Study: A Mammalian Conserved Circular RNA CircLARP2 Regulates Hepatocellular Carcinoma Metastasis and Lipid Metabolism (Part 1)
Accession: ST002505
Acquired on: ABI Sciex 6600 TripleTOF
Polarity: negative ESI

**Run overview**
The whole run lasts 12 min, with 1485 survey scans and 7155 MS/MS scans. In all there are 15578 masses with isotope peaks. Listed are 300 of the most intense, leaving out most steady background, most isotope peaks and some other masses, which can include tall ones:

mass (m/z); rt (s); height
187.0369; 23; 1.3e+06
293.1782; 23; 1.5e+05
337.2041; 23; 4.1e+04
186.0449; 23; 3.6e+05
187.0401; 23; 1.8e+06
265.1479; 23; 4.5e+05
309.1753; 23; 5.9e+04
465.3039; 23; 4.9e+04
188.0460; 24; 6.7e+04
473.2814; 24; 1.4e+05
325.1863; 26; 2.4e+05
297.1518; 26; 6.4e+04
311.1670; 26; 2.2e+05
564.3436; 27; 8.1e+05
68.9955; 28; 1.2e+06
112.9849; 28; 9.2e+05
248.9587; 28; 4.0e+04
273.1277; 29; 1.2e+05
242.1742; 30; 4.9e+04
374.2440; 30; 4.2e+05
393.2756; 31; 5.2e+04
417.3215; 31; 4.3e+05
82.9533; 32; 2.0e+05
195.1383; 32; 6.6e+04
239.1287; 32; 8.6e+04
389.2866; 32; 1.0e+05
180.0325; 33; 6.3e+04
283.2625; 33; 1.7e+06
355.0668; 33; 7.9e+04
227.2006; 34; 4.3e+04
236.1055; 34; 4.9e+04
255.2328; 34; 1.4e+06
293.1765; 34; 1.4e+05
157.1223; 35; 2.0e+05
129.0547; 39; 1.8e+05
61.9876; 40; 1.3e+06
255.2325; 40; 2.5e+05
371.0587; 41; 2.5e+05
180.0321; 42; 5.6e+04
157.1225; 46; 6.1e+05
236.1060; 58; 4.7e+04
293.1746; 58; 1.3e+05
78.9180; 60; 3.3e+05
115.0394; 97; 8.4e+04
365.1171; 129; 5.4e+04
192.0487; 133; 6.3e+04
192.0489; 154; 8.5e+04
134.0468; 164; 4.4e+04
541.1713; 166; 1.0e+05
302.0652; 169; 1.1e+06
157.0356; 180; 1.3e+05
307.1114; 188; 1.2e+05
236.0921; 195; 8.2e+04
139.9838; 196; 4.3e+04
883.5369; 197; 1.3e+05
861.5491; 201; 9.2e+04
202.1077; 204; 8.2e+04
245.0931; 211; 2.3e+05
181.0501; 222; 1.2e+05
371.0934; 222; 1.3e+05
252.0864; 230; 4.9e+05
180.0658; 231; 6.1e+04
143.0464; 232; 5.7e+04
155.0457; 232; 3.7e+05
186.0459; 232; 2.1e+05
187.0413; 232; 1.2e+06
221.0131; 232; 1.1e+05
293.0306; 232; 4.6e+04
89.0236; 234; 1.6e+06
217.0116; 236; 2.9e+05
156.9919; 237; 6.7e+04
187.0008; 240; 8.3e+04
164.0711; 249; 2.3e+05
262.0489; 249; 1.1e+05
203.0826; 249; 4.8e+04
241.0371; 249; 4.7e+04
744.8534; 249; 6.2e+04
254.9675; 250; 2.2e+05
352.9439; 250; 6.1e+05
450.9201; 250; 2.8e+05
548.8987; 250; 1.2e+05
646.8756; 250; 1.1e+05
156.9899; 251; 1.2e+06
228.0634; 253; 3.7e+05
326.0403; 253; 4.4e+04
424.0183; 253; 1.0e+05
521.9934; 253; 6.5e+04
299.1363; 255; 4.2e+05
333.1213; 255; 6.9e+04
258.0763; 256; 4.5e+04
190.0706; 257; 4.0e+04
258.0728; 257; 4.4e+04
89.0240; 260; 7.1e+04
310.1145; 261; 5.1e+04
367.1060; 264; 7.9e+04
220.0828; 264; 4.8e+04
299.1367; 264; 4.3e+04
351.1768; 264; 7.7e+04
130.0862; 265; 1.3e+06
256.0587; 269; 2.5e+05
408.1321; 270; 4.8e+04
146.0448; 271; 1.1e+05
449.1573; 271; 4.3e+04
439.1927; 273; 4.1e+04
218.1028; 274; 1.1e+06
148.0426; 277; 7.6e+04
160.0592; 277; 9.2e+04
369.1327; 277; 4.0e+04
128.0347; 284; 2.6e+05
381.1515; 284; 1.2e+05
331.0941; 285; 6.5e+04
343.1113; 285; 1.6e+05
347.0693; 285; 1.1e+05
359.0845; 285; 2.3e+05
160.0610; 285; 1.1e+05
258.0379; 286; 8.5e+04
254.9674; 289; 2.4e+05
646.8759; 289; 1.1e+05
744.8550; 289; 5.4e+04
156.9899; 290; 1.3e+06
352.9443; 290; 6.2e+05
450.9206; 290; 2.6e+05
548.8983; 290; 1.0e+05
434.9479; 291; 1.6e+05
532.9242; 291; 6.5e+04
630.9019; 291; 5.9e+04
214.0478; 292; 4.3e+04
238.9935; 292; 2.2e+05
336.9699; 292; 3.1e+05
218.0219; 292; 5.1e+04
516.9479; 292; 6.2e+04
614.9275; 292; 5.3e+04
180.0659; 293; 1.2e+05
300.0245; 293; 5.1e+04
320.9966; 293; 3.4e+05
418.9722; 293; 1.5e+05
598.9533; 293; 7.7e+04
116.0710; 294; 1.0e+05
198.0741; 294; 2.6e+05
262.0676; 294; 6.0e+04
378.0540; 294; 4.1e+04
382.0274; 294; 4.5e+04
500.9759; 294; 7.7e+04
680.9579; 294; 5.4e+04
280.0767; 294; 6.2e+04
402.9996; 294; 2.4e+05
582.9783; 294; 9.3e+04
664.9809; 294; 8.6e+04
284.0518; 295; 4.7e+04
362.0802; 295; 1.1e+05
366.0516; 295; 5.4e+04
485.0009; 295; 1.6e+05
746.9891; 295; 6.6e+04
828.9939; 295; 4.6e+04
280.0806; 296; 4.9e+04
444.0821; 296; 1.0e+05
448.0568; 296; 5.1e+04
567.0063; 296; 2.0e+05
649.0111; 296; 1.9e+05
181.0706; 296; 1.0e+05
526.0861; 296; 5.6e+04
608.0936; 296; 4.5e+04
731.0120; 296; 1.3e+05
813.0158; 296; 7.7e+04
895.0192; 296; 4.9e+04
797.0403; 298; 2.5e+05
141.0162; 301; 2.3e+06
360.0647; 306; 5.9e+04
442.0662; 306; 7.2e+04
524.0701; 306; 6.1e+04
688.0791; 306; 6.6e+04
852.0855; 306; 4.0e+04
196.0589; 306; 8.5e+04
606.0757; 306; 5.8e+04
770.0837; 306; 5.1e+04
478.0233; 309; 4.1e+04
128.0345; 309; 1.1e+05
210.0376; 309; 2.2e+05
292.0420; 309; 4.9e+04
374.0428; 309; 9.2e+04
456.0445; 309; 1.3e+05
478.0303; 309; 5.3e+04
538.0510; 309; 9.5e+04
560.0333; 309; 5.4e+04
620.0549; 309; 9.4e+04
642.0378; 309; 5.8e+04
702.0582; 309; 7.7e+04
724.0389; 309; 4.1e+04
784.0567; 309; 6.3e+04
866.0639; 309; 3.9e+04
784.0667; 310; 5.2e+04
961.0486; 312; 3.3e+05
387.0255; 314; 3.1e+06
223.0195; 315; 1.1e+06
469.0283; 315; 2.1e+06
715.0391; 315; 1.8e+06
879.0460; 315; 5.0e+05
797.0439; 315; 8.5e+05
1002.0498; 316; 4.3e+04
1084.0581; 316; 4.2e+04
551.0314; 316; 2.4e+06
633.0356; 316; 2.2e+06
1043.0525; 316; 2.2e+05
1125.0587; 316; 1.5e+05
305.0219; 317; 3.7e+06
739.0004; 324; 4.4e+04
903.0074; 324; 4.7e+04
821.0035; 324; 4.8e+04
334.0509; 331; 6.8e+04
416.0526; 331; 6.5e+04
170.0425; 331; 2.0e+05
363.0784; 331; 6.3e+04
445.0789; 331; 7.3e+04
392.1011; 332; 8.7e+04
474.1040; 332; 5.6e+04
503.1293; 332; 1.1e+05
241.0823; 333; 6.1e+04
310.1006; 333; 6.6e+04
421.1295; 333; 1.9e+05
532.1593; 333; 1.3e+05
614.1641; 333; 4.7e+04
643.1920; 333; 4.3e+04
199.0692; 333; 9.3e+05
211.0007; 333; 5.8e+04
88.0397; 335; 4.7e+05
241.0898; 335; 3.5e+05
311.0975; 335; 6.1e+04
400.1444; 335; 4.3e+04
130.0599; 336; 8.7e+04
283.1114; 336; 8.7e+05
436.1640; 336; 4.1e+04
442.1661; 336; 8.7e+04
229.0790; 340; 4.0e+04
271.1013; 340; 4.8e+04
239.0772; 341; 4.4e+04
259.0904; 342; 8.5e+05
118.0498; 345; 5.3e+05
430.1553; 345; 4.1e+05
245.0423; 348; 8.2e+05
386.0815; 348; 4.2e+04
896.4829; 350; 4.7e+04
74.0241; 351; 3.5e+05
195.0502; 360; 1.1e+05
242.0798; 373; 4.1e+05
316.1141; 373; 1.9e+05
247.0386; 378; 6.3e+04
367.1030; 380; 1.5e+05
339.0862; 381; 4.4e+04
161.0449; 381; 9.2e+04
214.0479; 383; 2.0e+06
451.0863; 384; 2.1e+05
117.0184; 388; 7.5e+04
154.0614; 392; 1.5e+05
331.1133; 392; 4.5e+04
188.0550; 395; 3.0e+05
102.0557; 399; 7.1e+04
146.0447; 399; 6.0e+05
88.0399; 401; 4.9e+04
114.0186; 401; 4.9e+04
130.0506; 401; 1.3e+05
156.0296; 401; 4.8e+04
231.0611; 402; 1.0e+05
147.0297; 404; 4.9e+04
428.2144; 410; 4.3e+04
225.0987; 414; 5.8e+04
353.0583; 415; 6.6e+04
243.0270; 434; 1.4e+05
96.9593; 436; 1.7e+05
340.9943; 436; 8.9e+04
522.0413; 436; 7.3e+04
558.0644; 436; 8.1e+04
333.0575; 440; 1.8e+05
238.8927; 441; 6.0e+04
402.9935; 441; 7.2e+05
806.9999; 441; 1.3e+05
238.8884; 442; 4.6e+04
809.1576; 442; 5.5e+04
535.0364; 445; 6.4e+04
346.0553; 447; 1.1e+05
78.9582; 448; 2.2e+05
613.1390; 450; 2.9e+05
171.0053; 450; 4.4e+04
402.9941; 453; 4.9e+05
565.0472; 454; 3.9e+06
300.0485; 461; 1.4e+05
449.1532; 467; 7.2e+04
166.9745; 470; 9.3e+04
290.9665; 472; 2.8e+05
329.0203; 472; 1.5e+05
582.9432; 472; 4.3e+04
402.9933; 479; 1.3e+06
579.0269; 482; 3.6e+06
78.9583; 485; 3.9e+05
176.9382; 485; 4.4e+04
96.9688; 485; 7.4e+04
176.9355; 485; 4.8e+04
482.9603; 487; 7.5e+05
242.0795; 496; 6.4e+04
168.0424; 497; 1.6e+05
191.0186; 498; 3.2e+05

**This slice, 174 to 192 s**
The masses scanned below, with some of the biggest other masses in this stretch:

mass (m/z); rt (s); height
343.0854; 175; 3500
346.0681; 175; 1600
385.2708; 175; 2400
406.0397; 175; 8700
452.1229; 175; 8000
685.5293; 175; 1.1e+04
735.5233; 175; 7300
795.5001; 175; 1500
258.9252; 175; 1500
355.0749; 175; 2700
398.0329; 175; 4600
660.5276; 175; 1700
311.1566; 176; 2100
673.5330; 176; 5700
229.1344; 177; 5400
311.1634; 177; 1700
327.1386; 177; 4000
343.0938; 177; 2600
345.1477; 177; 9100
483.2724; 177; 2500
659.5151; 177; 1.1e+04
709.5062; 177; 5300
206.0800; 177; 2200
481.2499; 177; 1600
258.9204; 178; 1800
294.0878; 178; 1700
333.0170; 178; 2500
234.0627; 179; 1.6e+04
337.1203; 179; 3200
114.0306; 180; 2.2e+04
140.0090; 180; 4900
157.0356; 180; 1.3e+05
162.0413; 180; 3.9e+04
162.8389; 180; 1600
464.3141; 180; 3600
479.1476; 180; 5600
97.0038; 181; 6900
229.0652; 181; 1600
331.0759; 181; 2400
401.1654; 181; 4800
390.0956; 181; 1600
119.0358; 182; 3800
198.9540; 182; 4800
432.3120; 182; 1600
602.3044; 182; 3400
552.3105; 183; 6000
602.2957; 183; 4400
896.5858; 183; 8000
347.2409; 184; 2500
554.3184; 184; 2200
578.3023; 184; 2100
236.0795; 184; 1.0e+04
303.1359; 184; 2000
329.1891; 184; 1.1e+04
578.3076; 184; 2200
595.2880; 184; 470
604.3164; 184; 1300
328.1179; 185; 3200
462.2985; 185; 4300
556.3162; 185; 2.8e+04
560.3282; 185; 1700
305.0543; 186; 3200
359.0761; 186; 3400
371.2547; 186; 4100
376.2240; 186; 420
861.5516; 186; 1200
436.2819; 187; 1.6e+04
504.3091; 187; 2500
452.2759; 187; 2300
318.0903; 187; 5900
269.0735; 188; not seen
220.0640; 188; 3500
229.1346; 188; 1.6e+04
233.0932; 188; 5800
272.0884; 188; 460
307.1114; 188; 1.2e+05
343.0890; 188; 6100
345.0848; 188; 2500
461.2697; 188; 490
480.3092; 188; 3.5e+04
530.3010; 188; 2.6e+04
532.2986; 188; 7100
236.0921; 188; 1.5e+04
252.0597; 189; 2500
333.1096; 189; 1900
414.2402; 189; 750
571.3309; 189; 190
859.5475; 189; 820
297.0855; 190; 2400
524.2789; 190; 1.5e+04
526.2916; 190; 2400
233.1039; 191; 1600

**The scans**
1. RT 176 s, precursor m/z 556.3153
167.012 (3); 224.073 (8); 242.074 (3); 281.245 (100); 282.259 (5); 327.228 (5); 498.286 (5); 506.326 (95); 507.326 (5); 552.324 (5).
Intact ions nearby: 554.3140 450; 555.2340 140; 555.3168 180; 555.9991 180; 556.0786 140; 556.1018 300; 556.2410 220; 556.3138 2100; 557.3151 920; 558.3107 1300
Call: The ion is C26H52ClNO7P-.

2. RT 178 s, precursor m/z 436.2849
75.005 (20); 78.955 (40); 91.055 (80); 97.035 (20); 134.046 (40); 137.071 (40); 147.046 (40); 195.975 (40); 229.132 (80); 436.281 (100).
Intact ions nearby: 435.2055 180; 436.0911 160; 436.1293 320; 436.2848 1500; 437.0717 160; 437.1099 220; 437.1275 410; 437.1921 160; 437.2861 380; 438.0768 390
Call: Tentative composition C21H43NO6P-. This scan alone may not settle the call.

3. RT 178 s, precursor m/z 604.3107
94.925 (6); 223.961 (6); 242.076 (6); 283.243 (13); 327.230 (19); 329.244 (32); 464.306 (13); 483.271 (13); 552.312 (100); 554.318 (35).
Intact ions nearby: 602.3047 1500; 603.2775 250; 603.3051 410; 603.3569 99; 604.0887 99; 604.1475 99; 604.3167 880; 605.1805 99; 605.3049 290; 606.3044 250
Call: Tentative composition C30H50ClNO7P-. What was isolated is the M+2 isotope of that ion.

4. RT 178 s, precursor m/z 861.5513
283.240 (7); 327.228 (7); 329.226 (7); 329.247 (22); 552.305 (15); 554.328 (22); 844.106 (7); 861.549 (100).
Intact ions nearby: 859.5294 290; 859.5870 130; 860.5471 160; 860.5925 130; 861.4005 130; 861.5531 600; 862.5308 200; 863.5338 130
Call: A weak lead: PI 36:2, C45H83O13P, [M-H]-. This scan alone may not settle the call.
Peaks:
  327.228 = C15H36O5P-
  329.247 = C22H33O2-
  861.549 = C45H82O13P- (precursor)

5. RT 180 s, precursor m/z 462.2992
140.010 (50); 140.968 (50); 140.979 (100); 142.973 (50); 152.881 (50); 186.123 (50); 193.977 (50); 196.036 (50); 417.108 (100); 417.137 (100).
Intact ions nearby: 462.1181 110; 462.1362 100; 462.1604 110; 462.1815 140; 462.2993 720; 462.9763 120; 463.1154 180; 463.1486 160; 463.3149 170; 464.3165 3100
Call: The ion is C23H45NO6P-. This scan alone may not settle the call. The spectrum may be mixed.

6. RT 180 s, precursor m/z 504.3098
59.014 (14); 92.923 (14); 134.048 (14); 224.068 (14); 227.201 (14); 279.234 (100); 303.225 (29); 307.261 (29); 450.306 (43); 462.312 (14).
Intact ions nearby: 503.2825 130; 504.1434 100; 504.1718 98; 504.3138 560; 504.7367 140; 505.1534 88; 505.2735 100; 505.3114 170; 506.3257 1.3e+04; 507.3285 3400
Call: Tentative composition C25H47NO7P-. The spectrum may be mixed.
Peaks:
  59.014 = C2H3O2-
  224.068 = C7H15NO5P-
  227.201 = C14H27O2-
  279.234 = C18H31O2-
Structure candidates for C25H48NO7P [M-H]-, most likely first:
  CCCCCC=CCC=CCCCCCCCC(=O)OC(CO)COP(=O)(O)OCCN(C)C (0.39)
  other (0.61)

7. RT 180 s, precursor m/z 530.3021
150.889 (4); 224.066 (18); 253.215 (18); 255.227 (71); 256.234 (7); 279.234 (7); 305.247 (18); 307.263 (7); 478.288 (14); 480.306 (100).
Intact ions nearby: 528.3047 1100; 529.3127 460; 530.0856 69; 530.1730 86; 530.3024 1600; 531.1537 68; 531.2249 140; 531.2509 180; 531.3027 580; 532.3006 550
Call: Probably LPC 16:0, C24H50NO7P, as [M+Cl]-.
Peaks:
  253.215 = C16H29O2-
  279.234 = C18H31O2-

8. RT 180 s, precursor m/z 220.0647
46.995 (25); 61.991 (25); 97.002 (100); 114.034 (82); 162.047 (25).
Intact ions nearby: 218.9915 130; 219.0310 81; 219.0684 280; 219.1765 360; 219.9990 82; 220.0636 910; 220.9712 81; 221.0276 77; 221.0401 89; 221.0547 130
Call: The ion is C8H14NO4S-. This scan alone may not settle the call. Some main peaks are unassigned, so the spectrum may be mixed.

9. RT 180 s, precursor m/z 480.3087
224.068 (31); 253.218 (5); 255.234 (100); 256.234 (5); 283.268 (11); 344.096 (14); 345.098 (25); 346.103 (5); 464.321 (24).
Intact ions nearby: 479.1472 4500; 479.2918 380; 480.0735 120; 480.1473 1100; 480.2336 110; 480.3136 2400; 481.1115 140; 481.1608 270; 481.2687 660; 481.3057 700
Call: Appears at about the same time as scan 7, which has this ion among its fragments, so it may be a piece formed before the scan. From this scan alone: The ion is C23H47NO7P-. Likely class: Glycerophospholipids.
Peaks:
  224.068 = C7H15NO5P-
  253.218 = C16H29O2-
  255.234 = C16H31O2-

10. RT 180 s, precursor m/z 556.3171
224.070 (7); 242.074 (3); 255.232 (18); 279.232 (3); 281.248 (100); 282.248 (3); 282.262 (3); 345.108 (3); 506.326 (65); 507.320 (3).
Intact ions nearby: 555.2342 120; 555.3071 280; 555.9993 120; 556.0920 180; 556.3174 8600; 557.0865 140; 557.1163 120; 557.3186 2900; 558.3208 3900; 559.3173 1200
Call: A weak lead: LPC 18:1, C26H52NO7P, [M+Cl]-.
Peaks:
  255.232 = C16H31O2-
  281.248 = C18H33O2-

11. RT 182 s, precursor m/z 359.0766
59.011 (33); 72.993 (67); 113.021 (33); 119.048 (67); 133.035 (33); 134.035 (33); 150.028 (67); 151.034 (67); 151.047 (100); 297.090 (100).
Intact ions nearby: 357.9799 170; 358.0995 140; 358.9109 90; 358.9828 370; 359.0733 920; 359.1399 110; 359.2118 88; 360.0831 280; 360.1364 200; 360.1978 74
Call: The ion is C18H15O8-. This scan alone may not settle the call. Some main peaks are unassigned, so the spectrum may be mixed.

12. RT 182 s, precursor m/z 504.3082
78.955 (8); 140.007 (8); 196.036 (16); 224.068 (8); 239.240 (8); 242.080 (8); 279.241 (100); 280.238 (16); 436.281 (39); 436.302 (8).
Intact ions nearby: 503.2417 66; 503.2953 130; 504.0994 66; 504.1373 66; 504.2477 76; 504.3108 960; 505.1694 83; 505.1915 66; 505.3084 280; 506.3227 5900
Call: Tentative composition C25H47NO7P-. This scan alone may not settle the call.

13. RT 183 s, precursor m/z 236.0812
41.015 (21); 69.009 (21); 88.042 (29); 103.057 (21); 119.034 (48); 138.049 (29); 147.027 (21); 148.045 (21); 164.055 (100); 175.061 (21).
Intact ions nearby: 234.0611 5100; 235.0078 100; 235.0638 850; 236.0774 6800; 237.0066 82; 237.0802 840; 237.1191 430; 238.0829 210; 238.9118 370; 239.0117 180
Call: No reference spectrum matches. Formula: undetermined. By mass alone: 69.009 C2HN2O-.

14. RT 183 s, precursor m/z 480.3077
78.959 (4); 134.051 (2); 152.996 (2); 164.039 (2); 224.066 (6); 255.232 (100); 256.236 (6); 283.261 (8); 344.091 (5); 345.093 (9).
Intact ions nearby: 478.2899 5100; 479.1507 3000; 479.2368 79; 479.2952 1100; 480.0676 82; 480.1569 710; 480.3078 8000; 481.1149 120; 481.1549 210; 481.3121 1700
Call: Elutes with scan 7, which has this ion among its fragments, so it may be a piece broken off in the ion source. Without that clue: Probably LPE 18:0, C23H48NO7P, as [M-H]-. This scan alone may not settle the call.
Peaks:
  255.232 = C16H31O2-

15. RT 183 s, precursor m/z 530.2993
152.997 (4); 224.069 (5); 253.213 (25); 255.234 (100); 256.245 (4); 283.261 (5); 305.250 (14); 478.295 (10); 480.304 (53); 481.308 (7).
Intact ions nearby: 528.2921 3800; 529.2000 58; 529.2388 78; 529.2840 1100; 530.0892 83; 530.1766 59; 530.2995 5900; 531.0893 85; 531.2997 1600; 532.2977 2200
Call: Probably LPC 16:0, C24H50NO7P, as [M+Cl]-.
Peaks:
  255.234 = C16H31O2-

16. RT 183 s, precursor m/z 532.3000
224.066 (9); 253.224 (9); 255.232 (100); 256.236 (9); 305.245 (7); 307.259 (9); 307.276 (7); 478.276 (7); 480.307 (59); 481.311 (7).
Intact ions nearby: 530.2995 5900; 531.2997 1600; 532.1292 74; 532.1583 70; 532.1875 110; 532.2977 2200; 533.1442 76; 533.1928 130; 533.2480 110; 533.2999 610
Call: Tentative composition C24H50ClNO7P-. What was isolated is the M+2 isotope of that ion.

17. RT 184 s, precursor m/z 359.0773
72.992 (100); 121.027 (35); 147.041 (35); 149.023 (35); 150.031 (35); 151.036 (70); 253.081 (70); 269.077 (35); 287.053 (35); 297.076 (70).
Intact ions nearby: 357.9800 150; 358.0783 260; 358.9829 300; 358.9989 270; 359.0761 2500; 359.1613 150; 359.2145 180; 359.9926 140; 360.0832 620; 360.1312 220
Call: The ion is C18H15O8-. This scan alone may not settle the call. Some main peaks are unassigned, so the spectrum may be mixed.

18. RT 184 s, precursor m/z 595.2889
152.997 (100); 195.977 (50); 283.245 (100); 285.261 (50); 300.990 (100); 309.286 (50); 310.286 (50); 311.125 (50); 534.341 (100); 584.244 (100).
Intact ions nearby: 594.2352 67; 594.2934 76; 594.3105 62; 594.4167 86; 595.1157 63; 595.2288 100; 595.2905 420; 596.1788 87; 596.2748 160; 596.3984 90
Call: Tentative composition C27H48O12P-. The spectrum may be mixed.

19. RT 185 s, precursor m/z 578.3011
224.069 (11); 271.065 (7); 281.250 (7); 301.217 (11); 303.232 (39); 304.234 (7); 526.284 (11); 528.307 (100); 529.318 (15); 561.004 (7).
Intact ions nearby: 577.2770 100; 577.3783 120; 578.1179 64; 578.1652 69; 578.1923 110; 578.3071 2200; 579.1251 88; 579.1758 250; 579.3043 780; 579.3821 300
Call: Likely formula C28H50NO7P ([M+Cl]-, ion C28H50ClNO7P-). Likely class: Glycerophospholipids. This scan alone may not settle the call.
Peaks:
  301.217 = C20H29O2-
  303.232 = C20H31O2-

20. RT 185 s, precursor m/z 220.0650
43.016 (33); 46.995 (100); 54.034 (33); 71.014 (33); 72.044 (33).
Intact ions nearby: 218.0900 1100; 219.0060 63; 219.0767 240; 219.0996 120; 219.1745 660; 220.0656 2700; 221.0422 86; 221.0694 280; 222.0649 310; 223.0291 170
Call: Tentatively N-lactoyl-Methionine, CSCCC(NC(=O)C(C)O)C(=O)O (C8H15NO4S, [M-H]-). Likely class: Carboxylic acids and derivatives. This scan alone may not settle the call.
Peaks:
  46.995 = CH3S-
  54.034 = C3H4N-
  71.014 = C3H3O2-
Structure candidates for C8H15NO4S [M-H]-, most likely first:
  N-lactoyl-Methionine, CSCCC(NC(=O)C(C)O)C(=O)O (0.61)
  other (0.39)

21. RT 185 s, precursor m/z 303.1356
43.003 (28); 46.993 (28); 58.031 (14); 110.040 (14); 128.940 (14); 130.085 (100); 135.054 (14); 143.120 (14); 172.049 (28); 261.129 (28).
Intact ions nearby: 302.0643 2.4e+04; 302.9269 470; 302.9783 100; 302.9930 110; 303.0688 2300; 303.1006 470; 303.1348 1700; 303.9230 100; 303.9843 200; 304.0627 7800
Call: Tentative composition C13H23N2O4S-. This scan alone may not settle the call. Some main peaks are unassigned, so the spectrum may be mixed. The spectrum may be mixed.

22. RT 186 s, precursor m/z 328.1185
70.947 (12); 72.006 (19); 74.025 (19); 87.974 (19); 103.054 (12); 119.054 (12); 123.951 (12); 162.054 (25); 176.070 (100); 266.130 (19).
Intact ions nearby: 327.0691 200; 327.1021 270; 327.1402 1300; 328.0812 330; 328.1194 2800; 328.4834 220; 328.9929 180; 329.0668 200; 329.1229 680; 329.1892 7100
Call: Likely formula C18H19NO5 ([M-H]-, ion C18H18NO5-).
Peaks:
  74.025 = C2H4NO2-
  103.054 = C8H7-
Structure candidates for C18H19NO5 [M-H]-, most likely first:
  COc1ccc(C(C)N2CC34C=CC(O3)C(C(=O)O)C4C2=O)cc1 (0.35)
  COc1cc2c(cc1O)CCNC2(Cc1ccc(O)cc1)C(=O)O (0.06)
  C=CCC(CO)=C1OC2CC(=O)N2C1C(=O)OCc1ccccc1 (0.04)
  other (0.55)

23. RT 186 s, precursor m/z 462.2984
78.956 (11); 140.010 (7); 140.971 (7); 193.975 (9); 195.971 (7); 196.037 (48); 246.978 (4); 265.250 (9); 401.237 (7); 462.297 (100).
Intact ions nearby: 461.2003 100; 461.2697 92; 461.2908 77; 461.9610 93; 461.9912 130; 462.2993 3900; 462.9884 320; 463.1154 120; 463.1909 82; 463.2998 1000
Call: Tentative composition C23H45NO6P-. This scan alone may not settle the call.

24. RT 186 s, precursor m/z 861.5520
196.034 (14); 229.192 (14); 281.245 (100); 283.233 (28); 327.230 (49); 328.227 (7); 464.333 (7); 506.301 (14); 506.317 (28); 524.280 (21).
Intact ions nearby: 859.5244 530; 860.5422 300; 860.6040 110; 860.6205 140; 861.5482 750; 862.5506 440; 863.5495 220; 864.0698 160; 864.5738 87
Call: Tentative composition C45H82O13P-. This scan alone may not settle the call.

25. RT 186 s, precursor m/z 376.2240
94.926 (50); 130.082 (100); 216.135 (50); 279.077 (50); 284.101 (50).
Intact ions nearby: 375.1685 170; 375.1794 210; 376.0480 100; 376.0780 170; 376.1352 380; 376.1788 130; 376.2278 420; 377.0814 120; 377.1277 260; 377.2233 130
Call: Tentative composition C20H30N3O4-. This scan alone may not settle the call.

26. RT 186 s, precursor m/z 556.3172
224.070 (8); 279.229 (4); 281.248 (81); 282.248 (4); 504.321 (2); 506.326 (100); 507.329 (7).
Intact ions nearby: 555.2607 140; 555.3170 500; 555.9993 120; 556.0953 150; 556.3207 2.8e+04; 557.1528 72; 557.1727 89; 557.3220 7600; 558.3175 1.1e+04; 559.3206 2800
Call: The ion is C26H52ClNO7P-.

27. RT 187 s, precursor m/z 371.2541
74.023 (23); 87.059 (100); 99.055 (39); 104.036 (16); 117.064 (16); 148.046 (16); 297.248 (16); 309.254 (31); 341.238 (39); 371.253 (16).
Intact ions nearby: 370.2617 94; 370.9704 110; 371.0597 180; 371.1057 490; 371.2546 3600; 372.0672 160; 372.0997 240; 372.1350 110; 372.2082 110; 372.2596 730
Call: The ion is C19H35N2O5-. This scan alone may not settle the call. Some main peaks are unassigned, so the spectrum may be mixed.

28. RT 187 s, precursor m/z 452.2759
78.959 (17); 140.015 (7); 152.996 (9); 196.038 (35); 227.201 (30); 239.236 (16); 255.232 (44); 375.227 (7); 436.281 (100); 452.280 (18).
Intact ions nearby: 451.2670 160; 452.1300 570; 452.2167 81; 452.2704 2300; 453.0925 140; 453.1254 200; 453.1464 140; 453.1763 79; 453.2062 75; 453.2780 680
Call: Lipid: LPE 16:0 (C21H44NO7P, [M-H]-). Branching and the place of the chain on the backbone are not determined.
Peaks:
  78.959 = O3P-
  152.996 = C3H6O5P-
  196.038 = C5H11NO5P-
  227.201 = C14H27O2-
  255.232 = C16H31O2-
  375.227 = C19H36O5P-
  452.280 = C21H43NO7P- (precursor)

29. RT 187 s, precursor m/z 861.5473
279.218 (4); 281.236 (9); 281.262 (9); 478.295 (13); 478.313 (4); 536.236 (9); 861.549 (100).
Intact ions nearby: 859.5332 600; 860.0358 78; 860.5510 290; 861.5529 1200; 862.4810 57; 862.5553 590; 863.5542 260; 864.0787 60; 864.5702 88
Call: Likely formula C45H83O13P ([M-H]-, ion C45H82O13P-). This scan alone may not settle the call.
Peaks:
  279.218 = C14H31O5-
  478.295 = C27H42O7-•
  536.236 = C24H41O11P-•
  861.549 = C45H82O13P- (precursor)

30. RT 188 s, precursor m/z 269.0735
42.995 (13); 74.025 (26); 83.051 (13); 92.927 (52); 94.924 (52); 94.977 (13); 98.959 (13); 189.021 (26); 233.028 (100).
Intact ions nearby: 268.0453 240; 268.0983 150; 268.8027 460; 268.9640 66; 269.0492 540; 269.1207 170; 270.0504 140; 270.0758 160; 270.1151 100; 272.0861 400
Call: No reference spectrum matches. Formula: undetermined. By mass alone: 74.025 C2H4NO2-.

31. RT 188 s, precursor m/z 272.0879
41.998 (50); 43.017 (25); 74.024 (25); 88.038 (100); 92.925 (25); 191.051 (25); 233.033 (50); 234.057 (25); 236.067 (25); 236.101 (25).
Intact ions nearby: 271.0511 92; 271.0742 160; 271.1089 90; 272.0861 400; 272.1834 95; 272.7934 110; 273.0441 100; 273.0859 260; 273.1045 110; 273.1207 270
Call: Tentative composition C8H19NO7P-. Possibly formed in the source.

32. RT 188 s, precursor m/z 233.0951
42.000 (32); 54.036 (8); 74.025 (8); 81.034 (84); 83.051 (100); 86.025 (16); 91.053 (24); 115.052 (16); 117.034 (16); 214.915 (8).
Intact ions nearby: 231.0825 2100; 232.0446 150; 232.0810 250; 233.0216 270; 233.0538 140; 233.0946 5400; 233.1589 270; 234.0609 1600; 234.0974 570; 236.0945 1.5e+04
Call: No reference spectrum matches. Formula: undetermined. By mass alone: 86.025 C3H4NO2-, 83.051 C5H7O-, 74.025 C2H4NO2-, 54.036 C3H4N-.

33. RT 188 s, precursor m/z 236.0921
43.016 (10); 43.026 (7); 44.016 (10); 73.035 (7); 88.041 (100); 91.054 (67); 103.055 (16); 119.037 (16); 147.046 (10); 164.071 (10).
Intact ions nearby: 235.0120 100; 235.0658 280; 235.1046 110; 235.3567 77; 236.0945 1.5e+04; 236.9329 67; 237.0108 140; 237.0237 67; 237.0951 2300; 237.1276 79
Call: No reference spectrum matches. Formula: undetermined. By mass alone: 103.055 C8H7-, 88.041 C3H6NO2-.

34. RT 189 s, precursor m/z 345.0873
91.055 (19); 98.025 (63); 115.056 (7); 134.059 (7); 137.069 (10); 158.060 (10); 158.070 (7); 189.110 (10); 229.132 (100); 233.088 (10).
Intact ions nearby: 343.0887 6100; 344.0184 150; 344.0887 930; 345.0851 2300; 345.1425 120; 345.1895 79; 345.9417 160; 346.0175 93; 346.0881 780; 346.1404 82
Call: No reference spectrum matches. Formula: undetermined. By mass alone: 115.056 C9H7-, 98.025 C4H4NO2-, 91.055 C7H7-.

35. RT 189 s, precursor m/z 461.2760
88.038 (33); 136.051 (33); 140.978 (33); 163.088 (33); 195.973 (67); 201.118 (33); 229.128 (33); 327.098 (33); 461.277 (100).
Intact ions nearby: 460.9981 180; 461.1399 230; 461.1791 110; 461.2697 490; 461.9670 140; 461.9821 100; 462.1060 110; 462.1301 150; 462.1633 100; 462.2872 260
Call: Tentative composition C24H37N4O5-.

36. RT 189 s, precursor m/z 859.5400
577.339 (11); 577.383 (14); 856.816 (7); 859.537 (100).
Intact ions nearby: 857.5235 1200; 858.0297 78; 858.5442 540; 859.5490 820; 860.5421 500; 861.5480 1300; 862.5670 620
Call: A weak lead: PI 36:3, C45H81O13P, [M-H]-. This scan alone may not settle the call.
Peaks:
  577.339 = C32H49O9-
  577.383 = C30H58O8P-
  859.537 = C45H80O13P- (precursor)

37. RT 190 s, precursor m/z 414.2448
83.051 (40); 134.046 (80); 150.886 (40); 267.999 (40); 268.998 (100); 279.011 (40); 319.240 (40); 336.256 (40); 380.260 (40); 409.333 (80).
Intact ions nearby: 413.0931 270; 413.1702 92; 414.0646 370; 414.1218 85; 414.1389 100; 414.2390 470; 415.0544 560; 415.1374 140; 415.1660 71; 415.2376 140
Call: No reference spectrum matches. Formula: undetermined. By mass alone: 83.051 C5H7O-.

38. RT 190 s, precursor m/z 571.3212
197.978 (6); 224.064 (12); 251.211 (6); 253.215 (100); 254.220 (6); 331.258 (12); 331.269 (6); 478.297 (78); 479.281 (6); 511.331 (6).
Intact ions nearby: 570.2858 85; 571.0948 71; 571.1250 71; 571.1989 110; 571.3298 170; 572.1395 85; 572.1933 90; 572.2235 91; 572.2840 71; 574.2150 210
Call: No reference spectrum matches. Formula candidates: C32H47N2O5S-, score 0.08.

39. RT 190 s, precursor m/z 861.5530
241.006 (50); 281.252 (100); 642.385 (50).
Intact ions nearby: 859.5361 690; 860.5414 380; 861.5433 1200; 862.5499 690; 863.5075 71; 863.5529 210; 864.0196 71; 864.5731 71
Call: Tentative composition C45H82O13P-. Likely class: Glycerophospholipids.
Peaks:
  642.385 = C34H59O9P-•

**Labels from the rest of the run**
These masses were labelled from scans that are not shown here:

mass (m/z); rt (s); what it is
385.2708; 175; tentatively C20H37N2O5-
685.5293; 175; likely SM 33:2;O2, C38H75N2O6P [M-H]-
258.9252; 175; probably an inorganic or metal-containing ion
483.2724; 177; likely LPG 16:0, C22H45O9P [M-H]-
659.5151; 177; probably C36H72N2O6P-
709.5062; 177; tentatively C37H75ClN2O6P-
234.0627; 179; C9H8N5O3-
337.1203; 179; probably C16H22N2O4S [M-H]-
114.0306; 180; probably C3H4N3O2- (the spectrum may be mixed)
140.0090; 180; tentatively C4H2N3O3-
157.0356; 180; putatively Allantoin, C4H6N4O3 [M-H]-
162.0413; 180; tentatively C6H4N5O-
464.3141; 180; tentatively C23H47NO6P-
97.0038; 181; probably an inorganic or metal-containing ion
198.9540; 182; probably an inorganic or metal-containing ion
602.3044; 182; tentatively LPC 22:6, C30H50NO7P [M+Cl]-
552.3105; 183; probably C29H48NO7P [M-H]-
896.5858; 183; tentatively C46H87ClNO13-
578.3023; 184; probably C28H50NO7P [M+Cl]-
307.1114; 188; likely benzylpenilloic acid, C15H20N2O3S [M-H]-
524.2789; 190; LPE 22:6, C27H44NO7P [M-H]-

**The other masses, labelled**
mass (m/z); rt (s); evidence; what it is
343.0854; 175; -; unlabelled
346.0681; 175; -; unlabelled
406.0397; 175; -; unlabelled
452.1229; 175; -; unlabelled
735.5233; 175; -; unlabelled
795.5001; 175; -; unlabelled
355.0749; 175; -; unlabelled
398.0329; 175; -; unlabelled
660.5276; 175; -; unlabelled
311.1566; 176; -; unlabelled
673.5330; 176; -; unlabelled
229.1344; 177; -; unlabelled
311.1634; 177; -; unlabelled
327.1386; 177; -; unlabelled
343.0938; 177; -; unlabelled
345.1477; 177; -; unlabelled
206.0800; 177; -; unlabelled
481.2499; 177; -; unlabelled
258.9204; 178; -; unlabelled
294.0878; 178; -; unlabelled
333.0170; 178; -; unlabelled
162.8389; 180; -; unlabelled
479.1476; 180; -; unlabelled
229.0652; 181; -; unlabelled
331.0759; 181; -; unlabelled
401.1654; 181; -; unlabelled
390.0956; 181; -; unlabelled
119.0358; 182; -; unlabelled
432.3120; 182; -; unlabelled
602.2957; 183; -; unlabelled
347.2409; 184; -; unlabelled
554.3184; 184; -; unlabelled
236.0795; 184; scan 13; unlabelled
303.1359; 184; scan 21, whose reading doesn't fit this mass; unlabelled
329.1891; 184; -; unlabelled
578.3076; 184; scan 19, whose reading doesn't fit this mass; unlabelled
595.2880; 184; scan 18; tentatively C27H48O12P- (the spectrum may be mixed)
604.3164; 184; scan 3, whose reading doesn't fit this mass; unlabelled
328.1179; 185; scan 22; probably C18H19NO5 [M-H]-
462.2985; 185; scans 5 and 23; probably C23H45NO6P- (the spectrum may be mixed)
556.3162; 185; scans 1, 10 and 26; tentatively LPC 18:1, C26H52NO7P [M+Cl]-
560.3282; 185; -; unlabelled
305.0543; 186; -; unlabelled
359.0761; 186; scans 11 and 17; probably C18H15O8- (the spectrum may be mixed)
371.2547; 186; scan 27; probably C19H35N2O5- (the spectrum may be mixed)
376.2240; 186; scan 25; tentatively C20H30N3O4-
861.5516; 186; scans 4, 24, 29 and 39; tentatively PI 36:2, C45H83O13P [M-H]-
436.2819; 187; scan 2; tentatively C21H43NO6P-
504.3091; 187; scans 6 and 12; tentatively C25H47NO7P- (the spectrum may be mixed)
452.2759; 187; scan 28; LPE 16:0, C21H44NO7P [M-H]-
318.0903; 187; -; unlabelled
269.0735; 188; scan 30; unlabelled
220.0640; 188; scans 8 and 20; tentatively N-lactoyl-Methionine, C8H15NO4S [M-H]-
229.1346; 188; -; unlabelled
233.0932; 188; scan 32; unlabelled
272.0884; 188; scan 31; tentatively C8H19NO7P-
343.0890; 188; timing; probably [M+Cl]- of the molecule that gives 307.1114 (likely benzylpenilloic acid)
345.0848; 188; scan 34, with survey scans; probably an isotope peak of 343.0890
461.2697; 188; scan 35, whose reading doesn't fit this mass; unlabelled
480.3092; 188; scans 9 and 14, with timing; likely LPE 18:0, C23H48NO7P [M-H]-, though it may just be an in-source fragment of the molecule that gives 530.3010 (likely LPC 16:0)
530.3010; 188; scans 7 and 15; likely LPC 16:0, C24H50NO7P [M+Cl]-
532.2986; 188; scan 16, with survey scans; probably an isotope peak of 530.3010
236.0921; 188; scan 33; unlabelled
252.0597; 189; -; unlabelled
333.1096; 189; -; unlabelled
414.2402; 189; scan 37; unlabelled
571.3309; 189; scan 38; unlabelled
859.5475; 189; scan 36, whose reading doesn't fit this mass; unlabelled
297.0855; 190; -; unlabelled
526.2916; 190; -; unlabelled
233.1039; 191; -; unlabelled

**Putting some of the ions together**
- At 188 s, 2 masses probably come from one molecule, likely benzylpenilloic acid (C15H20N2O3S): 307.1114 [M-H]- and 343.0890 [M+Cl]-.